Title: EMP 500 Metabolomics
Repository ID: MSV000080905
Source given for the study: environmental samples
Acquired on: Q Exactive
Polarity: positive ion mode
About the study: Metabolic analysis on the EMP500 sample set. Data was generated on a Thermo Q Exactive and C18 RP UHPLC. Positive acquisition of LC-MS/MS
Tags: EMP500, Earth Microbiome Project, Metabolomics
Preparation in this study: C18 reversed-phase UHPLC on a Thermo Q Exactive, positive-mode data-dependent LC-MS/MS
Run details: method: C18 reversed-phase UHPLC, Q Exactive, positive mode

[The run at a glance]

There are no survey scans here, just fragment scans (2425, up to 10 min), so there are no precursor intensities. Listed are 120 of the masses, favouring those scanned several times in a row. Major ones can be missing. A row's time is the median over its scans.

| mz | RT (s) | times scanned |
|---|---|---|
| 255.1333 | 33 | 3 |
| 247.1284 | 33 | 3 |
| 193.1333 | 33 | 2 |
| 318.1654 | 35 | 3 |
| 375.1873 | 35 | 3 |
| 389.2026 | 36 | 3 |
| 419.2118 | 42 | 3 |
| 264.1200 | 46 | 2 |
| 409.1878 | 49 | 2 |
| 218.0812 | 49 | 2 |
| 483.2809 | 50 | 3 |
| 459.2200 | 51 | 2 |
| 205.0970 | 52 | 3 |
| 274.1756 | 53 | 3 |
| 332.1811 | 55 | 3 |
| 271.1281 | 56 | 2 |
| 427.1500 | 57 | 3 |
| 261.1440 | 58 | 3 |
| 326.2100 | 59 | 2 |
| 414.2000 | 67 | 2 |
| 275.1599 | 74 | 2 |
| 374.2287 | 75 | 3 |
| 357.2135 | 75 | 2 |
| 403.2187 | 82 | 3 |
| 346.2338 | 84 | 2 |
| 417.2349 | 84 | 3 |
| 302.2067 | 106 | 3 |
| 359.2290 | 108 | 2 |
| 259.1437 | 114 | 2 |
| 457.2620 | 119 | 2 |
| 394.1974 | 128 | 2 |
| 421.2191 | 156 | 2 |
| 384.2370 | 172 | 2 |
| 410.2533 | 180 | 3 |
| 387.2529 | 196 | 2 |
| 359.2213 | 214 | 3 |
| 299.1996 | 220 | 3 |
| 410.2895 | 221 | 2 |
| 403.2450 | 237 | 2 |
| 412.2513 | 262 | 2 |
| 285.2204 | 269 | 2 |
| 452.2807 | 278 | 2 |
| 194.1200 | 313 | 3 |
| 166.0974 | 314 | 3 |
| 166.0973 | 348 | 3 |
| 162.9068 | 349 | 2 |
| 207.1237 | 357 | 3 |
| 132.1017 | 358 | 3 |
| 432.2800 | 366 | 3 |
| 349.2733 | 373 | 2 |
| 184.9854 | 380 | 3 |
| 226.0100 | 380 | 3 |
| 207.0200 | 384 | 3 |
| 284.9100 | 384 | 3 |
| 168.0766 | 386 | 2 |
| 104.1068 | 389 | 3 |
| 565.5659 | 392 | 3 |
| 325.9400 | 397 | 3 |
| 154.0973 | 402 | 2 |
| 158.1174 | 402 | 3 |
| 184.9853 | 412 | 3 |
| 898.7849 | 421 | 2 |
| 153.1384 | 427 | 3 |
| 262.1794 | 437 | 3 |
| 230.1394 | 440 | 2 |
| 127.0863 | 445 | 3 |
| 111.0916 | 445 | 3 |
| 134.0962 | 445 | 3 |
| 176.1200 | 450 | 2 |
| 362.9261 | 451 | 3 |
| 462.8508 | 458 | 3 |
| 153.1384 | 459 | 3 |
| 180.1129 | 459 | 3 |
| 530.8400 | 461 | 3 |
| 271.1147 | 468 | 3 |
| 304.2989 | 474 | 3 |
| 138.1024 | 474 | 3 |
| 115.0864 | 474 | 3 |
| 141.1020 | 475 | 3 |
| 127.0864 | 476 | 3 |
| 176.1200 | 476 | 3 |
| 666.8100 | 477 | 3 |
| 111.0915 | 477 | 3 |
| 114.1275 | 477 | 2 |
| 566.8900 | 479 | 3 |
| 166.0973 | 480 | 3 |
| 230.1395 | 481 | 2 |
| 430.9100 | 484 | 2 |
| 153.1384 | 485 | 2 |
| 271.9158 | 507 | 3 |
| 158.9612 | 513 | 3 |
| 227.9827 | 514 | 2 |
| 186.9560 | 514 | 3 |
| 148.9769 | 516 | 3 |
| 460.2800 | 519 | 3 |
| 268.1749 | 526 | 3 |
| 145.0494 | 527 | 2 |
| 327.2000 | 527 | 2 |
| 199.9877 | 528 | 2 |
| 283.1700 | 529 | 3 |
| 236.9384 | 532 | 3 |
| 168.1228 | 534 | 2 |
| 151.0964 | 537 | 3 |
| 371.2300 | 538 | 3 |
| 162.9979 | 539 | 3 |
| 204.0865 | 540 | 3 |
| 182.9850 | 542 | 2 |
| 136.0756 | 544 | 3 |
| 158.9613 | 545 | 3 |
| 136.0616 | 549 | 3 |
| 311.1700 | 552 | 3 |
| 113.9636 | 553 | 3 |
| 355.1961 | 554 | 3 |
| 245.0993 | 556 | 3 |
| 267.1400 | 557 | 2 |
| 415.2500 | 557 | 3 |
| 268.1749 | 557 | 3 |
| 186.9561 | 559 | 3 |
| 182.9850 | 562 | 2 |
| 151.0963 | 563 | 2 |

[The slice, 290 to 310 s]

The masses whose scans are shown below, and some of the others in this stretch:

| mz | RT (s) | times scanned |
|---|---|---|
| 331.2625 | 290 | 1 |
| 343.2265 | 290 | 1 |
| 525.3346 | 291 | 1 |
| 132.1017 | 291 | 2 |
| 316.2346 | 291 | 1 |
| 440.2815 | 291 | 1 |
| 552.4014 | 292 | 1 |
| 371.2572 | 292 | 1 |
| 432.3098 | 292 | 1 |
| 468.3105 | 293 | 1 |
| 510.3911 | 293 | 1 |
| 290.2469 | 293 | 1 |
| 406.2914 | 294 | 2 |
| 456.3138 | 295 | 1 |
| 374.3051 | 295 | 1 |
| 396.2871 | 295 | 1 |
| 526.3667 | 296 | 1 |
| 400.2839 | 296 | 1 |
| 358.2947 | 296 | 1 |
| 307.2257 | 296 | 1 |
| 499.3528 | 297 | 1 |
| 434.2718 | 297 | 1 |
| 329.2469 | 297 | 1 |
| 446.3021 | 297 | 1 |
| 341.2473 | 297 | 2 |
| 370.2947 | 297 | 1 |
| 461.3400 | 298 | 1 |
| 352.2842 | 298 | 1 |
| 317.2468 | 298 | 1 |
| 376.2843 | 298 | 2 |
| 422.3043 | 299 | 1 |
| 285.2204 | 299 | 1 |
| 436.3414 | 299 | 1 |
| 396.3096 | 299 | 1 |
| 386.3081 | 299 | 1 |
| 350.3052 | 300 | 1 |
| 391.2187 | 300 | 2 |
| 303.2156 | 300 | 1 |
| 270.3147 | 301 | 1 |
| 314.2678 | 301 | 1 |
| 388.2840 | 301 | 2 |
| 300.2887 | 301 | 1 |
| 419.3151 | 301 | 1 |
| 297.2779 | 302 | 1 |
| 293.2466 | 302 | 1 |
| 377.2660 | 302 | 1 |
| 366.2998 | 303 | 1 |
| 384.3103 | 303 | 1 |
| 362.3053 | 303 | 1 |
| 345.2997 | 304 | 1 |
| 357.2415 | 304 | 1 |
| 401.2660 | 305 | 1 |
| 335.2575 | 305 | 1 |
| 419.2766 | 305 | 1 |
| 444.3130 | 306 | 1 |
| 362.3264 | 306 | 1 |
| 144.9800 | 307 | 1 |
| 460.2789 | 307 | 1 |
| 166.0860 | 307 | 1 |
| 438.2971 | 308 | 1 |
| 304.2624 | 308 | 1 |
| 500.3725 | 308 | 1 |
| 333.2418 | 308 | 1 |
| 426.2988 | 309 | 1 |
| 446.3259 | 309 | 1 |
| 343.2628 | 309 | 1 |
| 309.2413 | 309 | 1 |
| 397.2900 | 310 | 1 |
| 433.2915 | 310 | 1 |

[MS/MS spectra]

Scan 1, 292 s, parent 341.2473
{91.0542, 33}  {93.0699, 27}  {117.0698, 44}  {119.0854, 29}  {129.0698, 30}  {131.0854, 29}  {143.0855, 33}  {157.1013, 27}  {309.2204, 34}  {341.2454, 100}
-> Fragments: 309.2204 C22H29O+, 143.0855 C11H11+, 117.0698 C9H9+, 91.0542 C7H7+. The ion is C23H33O2+. (p = 1.00)

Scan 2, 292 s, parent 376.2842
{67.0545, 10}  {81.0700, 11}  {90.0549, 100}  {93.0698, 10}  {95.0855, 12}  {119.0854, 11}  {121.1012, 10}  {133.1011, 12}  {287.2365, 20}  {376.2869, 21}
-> Assigned ions: 287.2365 C20H31O+, 90.0549 C3H8NO2+. A weak lead: FA 20:4 amide of alanine, C23H37NO3, [M+H]+. (p = 0.78)

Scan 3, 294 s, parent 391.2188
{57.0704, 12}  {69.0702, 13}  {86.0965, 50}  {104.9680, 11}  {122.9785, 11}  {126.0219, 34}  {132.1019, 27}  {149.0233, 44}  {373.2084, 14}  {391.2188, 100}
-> Mass differences fit H2O to 373.2084. By mass alone: 132.1019 C6H14NO2+, 86.0965 C5H12N+, 69.0702 C5H9+, 57.0704 C4H9+. Possible markers: 86.0965 (leucine or isoleucine immonium). Formula: undetermined. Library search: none.

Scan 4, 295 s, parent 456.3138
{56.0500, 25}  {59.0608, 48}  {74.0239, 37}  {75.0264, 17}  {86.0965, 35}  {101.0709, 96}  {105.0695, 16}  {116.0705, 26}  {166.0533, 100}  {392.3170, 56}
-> By mass alone: 116.0705 C5H10NO2+, 101.0709 C4H9N2O+, 86.0965 C5H12N+, 74.0239 C2H4NO2+, 59.0608 C2H7N2+. Possible markers: 86.0965 (leucine or isoleucine immonium). Formula: undetermined. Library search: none.

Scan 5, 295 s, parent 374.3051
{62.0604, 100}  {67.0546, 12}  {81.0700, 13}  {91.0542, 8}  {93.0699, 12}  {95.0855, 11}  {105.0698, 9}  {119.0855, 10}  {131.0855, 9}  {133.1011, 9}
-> Assigned product ions: 81.0700 C6H9+, 67.0546 C5H7+, 62.0604 C2H8NO+. Level 3: NAE 22:5 | C24H39NO2 | [M+H]+. The chain is known only by its carbons and double bonds.

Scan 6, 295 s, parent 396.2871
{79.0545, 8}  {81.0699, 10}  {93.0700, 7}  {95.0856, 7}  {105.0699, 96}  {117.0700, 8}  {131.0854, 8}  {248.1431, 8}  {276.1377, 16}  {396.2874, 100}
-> Appears at about the same time as scan 5, and the two masses fit one molecule, C24H39NO2, as [M+H]+ there and [M+Na]+ here. Going by this scan only: Tentative composition C19H43NO5P+. This scan alone may not settle the call. (p = 0.69)

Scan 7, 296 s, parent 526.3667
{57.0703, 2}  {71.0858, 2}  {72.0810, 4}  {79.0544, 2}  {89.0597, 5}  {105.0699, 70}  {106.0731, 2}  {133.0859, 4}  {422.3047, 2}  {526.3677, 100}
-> By mass alone: 133.0859 C6H13O3+, 105.0699 C8H9+, 89.0597 C4H9O2+, 72.0810 C4H10N+. Formula candidates: C28H52N3O4S+, score 0.16. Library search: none.

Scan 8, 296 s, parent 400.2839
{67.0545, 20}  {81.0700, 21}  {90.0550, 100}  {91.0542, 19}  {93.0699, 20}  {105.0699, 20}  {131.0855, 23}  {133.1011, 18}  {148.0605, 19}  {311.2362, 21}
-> Fragments: 131.0855 C10H11+, 90.0550 C3H8NO2+, 81.0700 C6H9+. The ion is C25H38NO3+. (p = 1.00)

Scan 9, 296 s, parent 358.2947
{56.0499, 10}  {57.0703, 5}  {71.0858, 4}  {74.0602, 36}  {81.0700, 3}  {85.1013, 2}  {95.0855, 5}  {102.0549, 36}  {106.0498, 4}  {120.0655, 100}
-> Fragment formulas: 120.0655 C4H10NO3+, 102.0549 C4H8NO2+, 95.0855 C7H11+, 74.0602 C3H8NO+, 57.0703 C4H9+, 56.0499 C3H6N+. Thr-C16:0, C20H39NO4, [M+H]+, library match (level 2). SMILES CCCCCCCCCCCCCCCC(=O)NC(C(=O)O)C(C)O Ambiguous: CCCCCCCCCCCCCCCC(=O)NC(CCO)C(=O)O fits too.

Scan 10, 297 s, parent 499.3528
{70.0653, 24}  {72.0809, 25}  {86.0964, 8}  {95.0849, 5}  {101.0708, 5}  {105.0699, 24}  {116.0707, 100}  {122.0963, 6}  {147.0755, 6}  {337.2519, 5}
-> Fragment formulas: 147.0755 C5H11N2O3+, 116.0707 C5H10NO2+, 105.0699 C8H9+, 86.0964 C5H12N+, 72.0809 C4H10N+, 70.0653 C4H8N+. Tentative composition C30H47N2O4+. (p = 0.76)

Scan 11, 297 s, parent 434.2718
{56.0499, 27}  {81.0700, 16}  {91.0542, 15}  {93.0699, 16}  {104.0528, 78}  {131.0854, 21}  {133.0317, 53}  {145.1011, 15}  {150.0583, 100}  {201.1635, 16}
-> Peaks explained: 150.0583 C5H12NO2S+, 133.0317 C5H9O2S+, 131.0854 C10H11+, 104.0528 C4H10NS+. FA 20:5 amide of methionine, C25H39NO3S, [M+H]+ (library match).

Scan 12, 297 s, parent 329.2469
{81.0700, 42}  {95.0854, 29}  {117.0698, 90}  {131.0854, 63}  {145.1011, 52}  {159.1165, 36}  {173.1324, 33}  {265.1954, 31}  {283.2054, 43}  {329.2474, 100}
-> Mass differences fit C2H6O to 283.2054. By mass alone: 159.1165 C12H15+, 145.1011 C11H13+, 131.0854 C10H11+, 117.0698 C9H9+, 81.0700 C6H9+. Formula: undetermined. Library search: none.

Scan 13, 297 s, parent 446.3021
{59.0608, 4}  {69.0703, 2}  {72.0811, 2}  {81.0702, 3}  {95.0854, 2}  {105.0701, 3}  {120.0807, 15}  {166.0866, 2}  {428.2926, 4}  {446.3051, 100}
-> Mass differences fit H2O to 428.2926. By mass alone: 166.0866 C9H12NO2+, 120.0807 C8H10N+, 105.0701 C8H9+, 81.0702 C6H9+, 59.0608 C2H7N2+. Possible markers: 120.0807 (phenylalanine immonium). Formula candidates: C22H44N3O4S+, score 0.19; C25H40N3O4+, score 0.12. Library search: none.

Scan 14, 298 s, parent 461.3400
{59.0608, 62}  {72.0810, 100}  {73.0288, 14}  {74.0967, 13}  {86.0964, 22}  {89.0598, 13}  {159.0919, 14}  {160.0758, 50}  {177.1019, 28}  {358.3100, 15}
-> By mass alone: 159.0919 C10H11N2+, 86.0964 C5H12N+, 73.0288 C3H5O2+, 72.0810 C4H10N+, 59.0608 C2H7N2+. Possible markers: 86.0964 (leucine or isoleucine immonium). Formula candidates: C24H49N2O4S+, score 0.42. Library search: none.

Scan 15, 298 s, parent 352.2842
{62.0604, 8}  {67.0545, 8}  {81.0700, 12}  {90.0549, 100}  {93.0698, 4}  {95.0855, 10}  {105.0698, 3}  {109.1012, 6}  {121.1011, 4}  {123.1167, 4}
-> Assigned product ions: 90.0549 C3H8NO2+, 81.0700 C6H9+. Lipid FA 18:2 amide of alanine (C21H37NO3, [M+H]+), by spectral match. Double-bond position and branching are not determined.

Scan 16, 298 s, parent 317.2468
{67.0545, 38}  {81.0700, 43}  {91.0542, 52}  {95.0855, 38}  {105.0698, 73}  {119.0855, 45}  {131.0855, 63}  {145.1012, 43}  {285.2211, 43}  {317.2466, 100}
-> Peaks explained: 285.2211 C20H29O+, 131.0855 C10H11+, 119.0855 C9H11+, 105.0698 C8H9+, 91.0542 C7H7+, 81.0700 C6H9+. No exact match. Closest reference: FA 20:4;O ([M+H-H2O]+ 303.2319), shifted by +14.0157 (+CH2). Ion formula C21H33O2+. Most simply one more CH2 (methylated form or homolog), position undetermined. The formula is firmer than the structure.

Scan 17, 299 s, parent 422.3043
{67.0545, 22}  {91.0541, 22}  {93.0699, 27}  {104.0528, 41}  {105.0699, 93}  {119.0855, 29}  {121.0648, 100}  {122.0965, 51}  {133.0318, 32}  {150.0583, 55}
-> By mass alone: 122.0965 C8H12N+, 121.0648 C8H9O+, 119.0855 C9H11+, 105.0699 C8H9+, 93.0699 C7H9+. Formula candidates: C20H44N3O4S+, score 0.09. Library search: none.

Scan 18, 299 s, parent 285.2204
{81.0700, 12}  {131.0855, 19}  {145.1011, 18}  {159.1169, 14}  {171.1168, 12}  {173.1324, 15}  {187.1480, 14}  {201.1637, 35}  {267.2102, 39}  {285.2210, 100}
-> Fragments: 267.2102 C20H27+, 201.1637 C15H21+. The ion is C20H29O+. (p = 1.00)

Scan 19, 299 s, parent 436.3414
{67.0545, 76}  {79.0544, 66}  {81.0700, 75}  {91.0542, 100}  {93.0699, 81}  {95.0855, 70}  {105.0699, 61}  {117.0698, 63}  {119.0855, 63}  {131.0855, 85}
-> Assigned ions: 131.0855 C10H11+, 93.0699 C7H9+, 91.0542 C7H7+, 67.0545 C5H7+. The ion is C26H46NO4+. (p = 0.99)

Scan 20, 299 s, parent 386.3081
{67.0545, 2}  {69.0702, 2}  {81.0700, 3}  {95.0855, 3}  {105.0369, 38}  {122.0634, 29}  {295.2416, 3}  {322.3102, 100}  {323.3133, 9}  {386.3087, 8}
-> Likely formula C22H43NO2S ([M+H]+, ion C22H44NO2S+). (p = 0.79).
Candidates for C22H43NO2S [M+H]+, with the chance of each: CCCCCCCCC=CCCCCCCCC(=O)NCCCS(C)=O (in silico), p=0.19; none of these, p=0.81

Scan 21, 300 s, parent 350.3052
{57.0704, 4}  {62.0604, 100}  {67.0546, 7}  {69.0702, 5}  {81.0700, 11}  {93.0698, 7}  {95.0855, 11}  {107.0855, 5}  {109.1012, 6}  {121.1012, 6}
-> Fragment formulas: 95.0855 C7H11+, 81.0700 C6H9+, 62.0604 C2H8NO+. NAE 20:3, C22H39NO2, [M+H]+; N-acylethanolamine by its class-specific fragments.

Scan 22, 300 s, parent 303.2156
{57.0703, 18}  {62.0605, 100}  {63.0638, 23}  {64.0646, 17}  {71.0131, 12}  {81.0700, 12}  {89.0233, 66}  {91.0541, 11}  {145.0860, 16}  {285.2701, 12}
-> The ion is C16H31O5+. This scan alone may not settle the call.

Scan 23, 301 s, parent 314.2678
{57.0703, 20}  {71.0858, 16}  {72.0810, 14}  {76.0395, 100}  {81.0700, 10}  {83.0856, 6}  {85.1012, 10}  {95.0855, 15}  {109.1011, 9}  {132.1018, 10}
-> Fragment formulas: 76.0395 C2H6NO2+, 57.0703 C4H9+. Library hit: N-palmitoylglycine; C18H35NO3; [M+H]+; CCCCCCCCCCCCCCCC(=O)NCC(=O)O. Chain isomers are possible.

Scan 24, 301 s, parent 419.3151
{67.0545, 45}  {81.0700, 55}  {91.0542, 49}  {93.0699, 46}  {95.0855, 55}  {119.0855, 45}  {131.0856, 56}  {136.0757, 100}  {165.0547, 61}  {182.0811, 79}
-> Assigned ions: 165.0547 C9H9O3+, 131.0856 C10H11+. Tentative composition C26H43O4+. (p = 0.84).
Candidates for C26H42O4 [M+H]+, with the chance of each: Maxacalcitol, C=C1C(=CC=C2CCCC3(C)C2CCC3C(C)OCCC(C)(C)O)CC(O)CC1O, p=0.23; none of these, p=0.77

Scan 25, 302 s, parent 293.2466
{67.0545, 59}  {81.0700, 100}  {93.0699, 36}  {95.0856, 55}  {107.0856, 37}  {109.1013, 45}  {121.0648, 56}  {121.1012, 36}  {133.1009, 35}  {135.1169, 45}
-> Assigned ions: 81.0700 C6H9+, 67.0545 C5H7+. Likely formula C19H32O2 ([M+H]+, ion C19H33O2+). (p = 0.86)

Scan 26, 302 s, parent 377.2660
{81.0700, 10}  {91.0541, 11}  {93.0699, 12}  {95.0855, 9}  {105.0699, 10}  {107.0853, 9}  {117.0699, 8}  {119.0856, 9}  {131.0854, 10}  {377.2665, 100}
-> Peaks explained: 131.0854 C10H11+, 105.0699 C8H9+, 93.0699 C7H9+, 91.0541 C7H7+. Probably MG 20:5, C23H36O4, as [M+H]+. (p = 0.72)

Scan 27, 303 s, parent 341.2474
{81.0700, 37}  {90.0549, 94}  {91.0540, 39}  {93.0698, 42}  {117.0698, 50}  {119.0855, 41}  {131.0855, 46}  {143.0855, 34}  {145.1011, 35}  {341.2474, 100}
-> The ion is C23H33O2+. (p = 1.00)

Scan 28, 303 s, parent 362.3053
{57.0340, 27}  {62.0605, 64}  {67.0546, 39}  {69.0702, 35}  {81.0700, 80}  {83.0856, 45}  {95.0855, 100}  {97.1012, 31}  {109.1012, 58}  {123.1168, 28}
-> Assigned product ions: 95.0855 C7H11+, 81.0700 C6H9+. Lipid: NAE 21:4 (C23H39NO2, [M+H]+).

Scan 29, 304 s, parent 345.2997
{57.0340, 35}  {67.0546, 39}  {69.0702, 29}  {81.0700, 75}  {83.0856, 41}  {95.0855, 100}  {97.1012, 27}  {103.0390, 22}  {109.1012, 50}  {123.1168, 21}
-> Fragment formulas: 109.1012 C8H13+, 95.0855 C7H11+, 81.0700 C6H9+. Likely formula C20H40O4 ([M+H]+, ion C20H41O4+). (p = 0.96).
Candidates for C20H40O4 [M+H]+, with the chance of each: 3-[(Z)-2-methoxyhexadec-4-enoxy]propane-1,2-diol, CCCCCCCCCCCC=CCC(COCC(O)CO)OC, p=0.24; none of these, p=0.76

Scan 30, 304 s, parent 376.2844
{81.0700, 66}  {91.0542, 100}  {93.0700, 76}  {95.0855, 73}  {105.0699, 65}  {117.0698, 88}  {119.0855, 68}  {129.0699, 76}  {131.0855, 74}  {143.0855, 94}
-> Peaks explained: 143.0855 C11H11+, 91.0542 C7H7+. The ion is C23H38NO3+. (p = 0.99)

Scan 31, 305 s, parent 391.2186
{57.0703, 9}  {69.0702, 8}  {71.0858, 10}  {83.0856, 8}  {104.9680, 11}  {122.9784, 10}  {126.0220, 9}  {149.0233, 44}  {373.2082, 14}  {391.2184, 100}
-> Mass differences fit H2O to 373.2082. By mass alone: 83.0856 C6H11+, 71.0858 C5H11+, 69.0702 C5H9+, 57.0703 C4H9+. Formula: undetermined. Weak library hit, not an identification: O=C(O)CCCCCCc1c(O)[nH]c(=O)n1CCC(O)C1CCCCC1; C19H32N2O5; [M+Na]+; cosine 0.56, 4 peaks.

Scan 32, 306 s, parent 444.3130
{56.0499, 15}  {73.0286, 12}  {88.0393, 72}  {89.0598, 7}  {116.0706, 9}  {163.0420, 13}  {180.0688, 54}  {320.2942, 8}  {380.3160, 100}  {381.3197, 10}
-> Fragments: 380.3160 C23H42NO3+, 88.0393 C3H6NO2+. Tentative composition C24H46NO4S+. (p = 0.56)

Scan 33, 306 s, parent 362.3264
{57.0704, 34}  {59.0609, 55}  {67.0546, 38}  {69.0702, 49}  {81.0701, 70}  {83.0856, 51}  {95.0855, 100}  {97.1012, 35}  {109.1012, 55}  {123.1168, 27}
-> Comes out with scan 29, and the two masses fit one molecule, C20H40O4, as [M+H]+ there and [M+NH4]+ here. The ion is then C20H44NO4+.

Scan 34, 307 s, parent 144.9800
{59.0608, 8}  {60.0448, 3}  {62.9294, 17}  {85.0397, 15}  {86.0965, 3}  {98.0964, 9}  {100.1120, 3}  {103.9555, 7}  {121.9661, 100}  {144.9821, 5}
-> Likely inorganic or metal-containing ion. This scan alone may not settle the call. (p = 0.78)

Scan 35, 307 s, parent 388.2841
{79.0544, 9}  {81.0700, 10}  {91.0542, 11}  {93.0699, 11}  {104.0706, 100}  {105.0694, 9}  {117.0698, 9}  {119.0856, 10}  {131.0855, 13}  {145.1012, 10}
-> Assigned product ions: 131.0855 C10H11+, 104.0706 C4H10NO2+, 93.0699 C7H9+. Likely formula C24H37NO3 ([M+H]+, ion C24H38NO3+). (p = 0.88)

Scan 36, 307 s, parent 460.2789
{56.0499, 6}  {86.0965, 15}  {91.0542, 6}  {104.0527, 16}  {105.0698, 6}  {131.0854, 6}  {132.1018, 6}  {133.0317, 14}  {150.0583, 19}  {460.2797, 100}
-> By mass alone: 132.1018 C6H14NO2+, 131.0854 C10H11+, 105.0698 C8H9+, 86.0965 C5H12N+, 56.0499 C3H6N+. Possible markers: 86.0965 (leucine or isoleucine immonium). Formula: undetermined. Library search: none.

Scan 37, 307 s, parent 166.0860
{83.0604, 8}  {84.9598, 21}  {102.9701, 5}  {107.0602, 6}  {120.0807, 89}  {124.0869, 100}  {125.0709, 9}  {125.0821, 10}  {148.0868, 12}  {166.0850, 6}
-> Mass differences fit CH2O2 to 120.0807. The ion is C9H12NO2+.

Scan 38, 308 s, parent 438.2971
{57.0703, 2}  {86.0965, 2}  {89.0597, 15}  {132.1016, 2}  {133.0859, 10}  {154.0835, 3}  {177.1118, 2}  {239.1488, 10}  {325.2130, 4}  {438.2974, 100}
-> Tentative composition C21H45NO6P+. This spectrum alone may not be enough to confirm it. (p = 0.54)

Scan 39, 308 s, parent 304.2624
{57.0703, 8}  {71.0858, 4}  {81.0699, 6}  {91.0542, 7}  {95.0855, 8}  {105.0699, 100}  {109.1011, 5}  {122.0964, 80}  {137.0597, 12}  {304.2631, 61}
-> Fragments: 122.0964 C8H12N+, 105.0699 C8H9+, 95.0855 C7H11+, 91.0542 C7H7+, 81.0699 C6H9+, 57.0703 C4H9+. Likely Phenylethylamide 303.3, CCCCCCCCCCCC(=O)NCCc1ccccc1 or a close isomer (C20H33NO, [M+H]+). (p = 0.75) Class: Fatty Acyls.

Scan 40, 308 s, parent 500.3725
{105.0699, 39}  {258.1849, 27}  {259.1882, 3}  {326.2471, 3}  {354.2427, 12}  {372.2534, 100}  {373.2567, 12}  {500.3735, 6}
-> Peaks explained: 372.2534 C23H34NO3+, 354.2427 C23H32NO2+, 258.1849 C17H24NO+, 105.0699 C8H9+. Tentative composition C31H50NO4+. (p = 0.71)

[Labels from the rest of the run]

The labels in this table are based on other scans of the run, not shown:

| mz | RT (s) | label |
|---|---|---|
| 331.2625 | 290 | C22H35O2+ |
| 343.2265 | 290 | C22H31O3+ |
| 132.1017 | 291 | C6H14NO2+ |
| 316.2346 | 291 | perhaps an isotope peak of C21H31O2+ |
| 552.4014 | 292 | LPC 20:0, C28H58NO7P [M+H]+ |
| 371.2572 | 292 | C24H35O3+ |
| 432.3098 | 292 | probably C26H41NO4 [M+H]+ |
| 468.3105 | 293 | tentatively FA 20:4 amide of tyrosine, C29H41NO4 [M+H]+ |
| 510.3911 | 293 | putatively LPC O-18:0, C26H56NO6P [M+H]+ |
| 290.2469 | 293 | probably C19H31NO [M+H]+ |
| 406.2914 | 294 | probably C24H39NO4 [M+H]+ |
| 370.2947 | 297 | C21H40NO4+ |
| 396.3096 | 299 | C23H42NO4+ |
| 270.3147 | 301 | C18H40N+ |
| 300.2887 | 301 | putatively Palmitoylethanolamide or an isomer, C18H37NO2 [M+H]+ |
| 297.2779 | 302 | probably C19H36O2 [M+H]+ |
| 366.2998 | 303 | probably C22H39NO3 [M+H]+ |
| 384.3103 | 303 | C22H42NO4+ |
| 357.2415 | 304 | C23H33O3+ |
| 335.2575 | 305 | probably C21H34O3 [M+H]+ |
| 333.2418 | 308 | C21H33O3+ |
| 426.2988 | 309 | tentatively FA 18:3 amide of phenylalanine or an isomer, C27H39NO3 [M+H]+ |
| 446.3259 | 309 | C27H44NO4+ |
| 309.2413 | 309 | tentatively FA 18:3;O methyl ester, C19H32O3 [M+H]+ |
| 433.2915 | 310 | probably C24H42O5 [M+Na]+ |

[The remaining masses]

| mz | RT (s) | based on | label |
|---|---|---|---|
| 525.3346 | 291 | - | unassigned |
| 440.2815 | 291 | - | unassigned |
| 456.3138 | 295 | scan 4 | unassigned |
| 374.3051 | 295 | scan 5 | NAE 22:5, C24H39NO2 [M+H]+ |
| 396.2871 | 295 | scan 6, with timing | tentatively C19H43NO5P+, though it may just be [M+Na]+ of the molecule that gives 374.3051 (NAE 22:5) |
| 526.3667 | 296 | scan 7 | unassigned |
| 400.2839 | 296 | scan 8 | C25H38NO3+ |
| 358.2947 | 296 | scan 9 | putatively Thr-C16:0 or an isomer, C20H39NO4 [M+H]+ |
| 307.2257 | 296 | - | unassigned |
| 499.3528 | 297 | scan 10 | tentatively C30H47N2O4+ |
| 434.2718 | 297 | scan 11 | putatively FA 20:5 amide of methionine, C25H39NO3S [M+H]+ |
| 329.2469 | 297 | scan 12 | unassigned |
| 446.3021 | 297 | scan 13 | unassigned |
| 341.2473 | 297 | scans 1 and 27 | C23H33O2+ |
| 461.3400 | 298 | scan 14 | unassigned |
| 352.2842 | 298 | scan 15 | putatively FA 18:2 amide of alanine, C21H37NO3 [M+H]+ |
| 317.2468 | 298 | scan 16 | C21H33O2+ |
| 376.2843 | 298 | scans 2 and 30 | tentatively FA 20:4 amide of alanine, C23H37NO3 [M+H]+ |
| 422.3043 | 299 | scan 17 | unassigned |
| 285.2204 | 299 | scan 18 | C20H29O+ |
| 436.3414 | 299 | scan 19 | C26H46NO4+ |
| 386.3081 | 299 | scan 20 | probably C22H43NO2S [M+H]+ |
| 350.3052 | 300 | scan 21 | NAE 20:3, C22H39NO2 [M+H]+ |
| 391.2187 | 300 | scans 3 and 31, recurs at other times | unassigned (perhaps background, or a peak's tail) |
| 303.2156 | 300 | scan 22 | probably C16H31O5+ |
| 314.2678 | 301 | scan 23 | putatively N-palmitoylglycine or an isomer, C18H35NO3 [M+H]+ |
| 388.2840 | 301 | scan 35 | probably C24H37NO3 [M+H]+ |
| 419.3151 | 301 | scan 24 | tentatively C26H43O4+ |
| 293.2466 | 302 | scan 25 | probably C19H32O2 [M+H]+ |
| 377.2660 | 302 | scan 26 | likely MG 20:5, C23H36O4 [M+H]+ |
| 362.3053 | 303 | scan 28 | NAE 21:4, C23H39NO2 [M+H]+ |
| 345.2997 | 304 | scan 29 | probably C20H40O4 [M+H]+ |
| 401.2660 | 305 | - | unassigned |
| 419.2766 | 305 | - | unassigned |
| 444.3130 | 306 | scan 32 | tentatively C24H46NO4S+ |
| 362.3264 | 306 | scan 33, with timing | probably [M+NH4]+ of the molecule that gives 345.2997 (C20H40O4) |
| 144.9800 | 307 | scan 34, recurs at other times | probably an inorganic or metal-containing ion (perhaps background, or a peak's tail) |
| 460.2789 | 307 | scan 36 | unassigned |
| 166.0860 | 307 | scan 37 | probably C9H12NO2+ |
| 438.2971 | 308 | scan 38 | tentatively C21H45NO6P+ |
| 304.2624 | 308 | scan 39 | likely Phenylethylamide 303.3 or an isomer, C20H33NO [M+H]+ |
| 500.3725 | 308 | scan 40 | tentatively C31H50NO4+ |
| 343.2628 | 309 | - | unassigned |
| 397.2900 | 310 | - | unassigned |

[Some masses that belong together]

- At 304 s, 2 masses probably come from one molecule, C20H40O4: 345.2997 [M+H]+ and 362.3264 [M+NH4]+.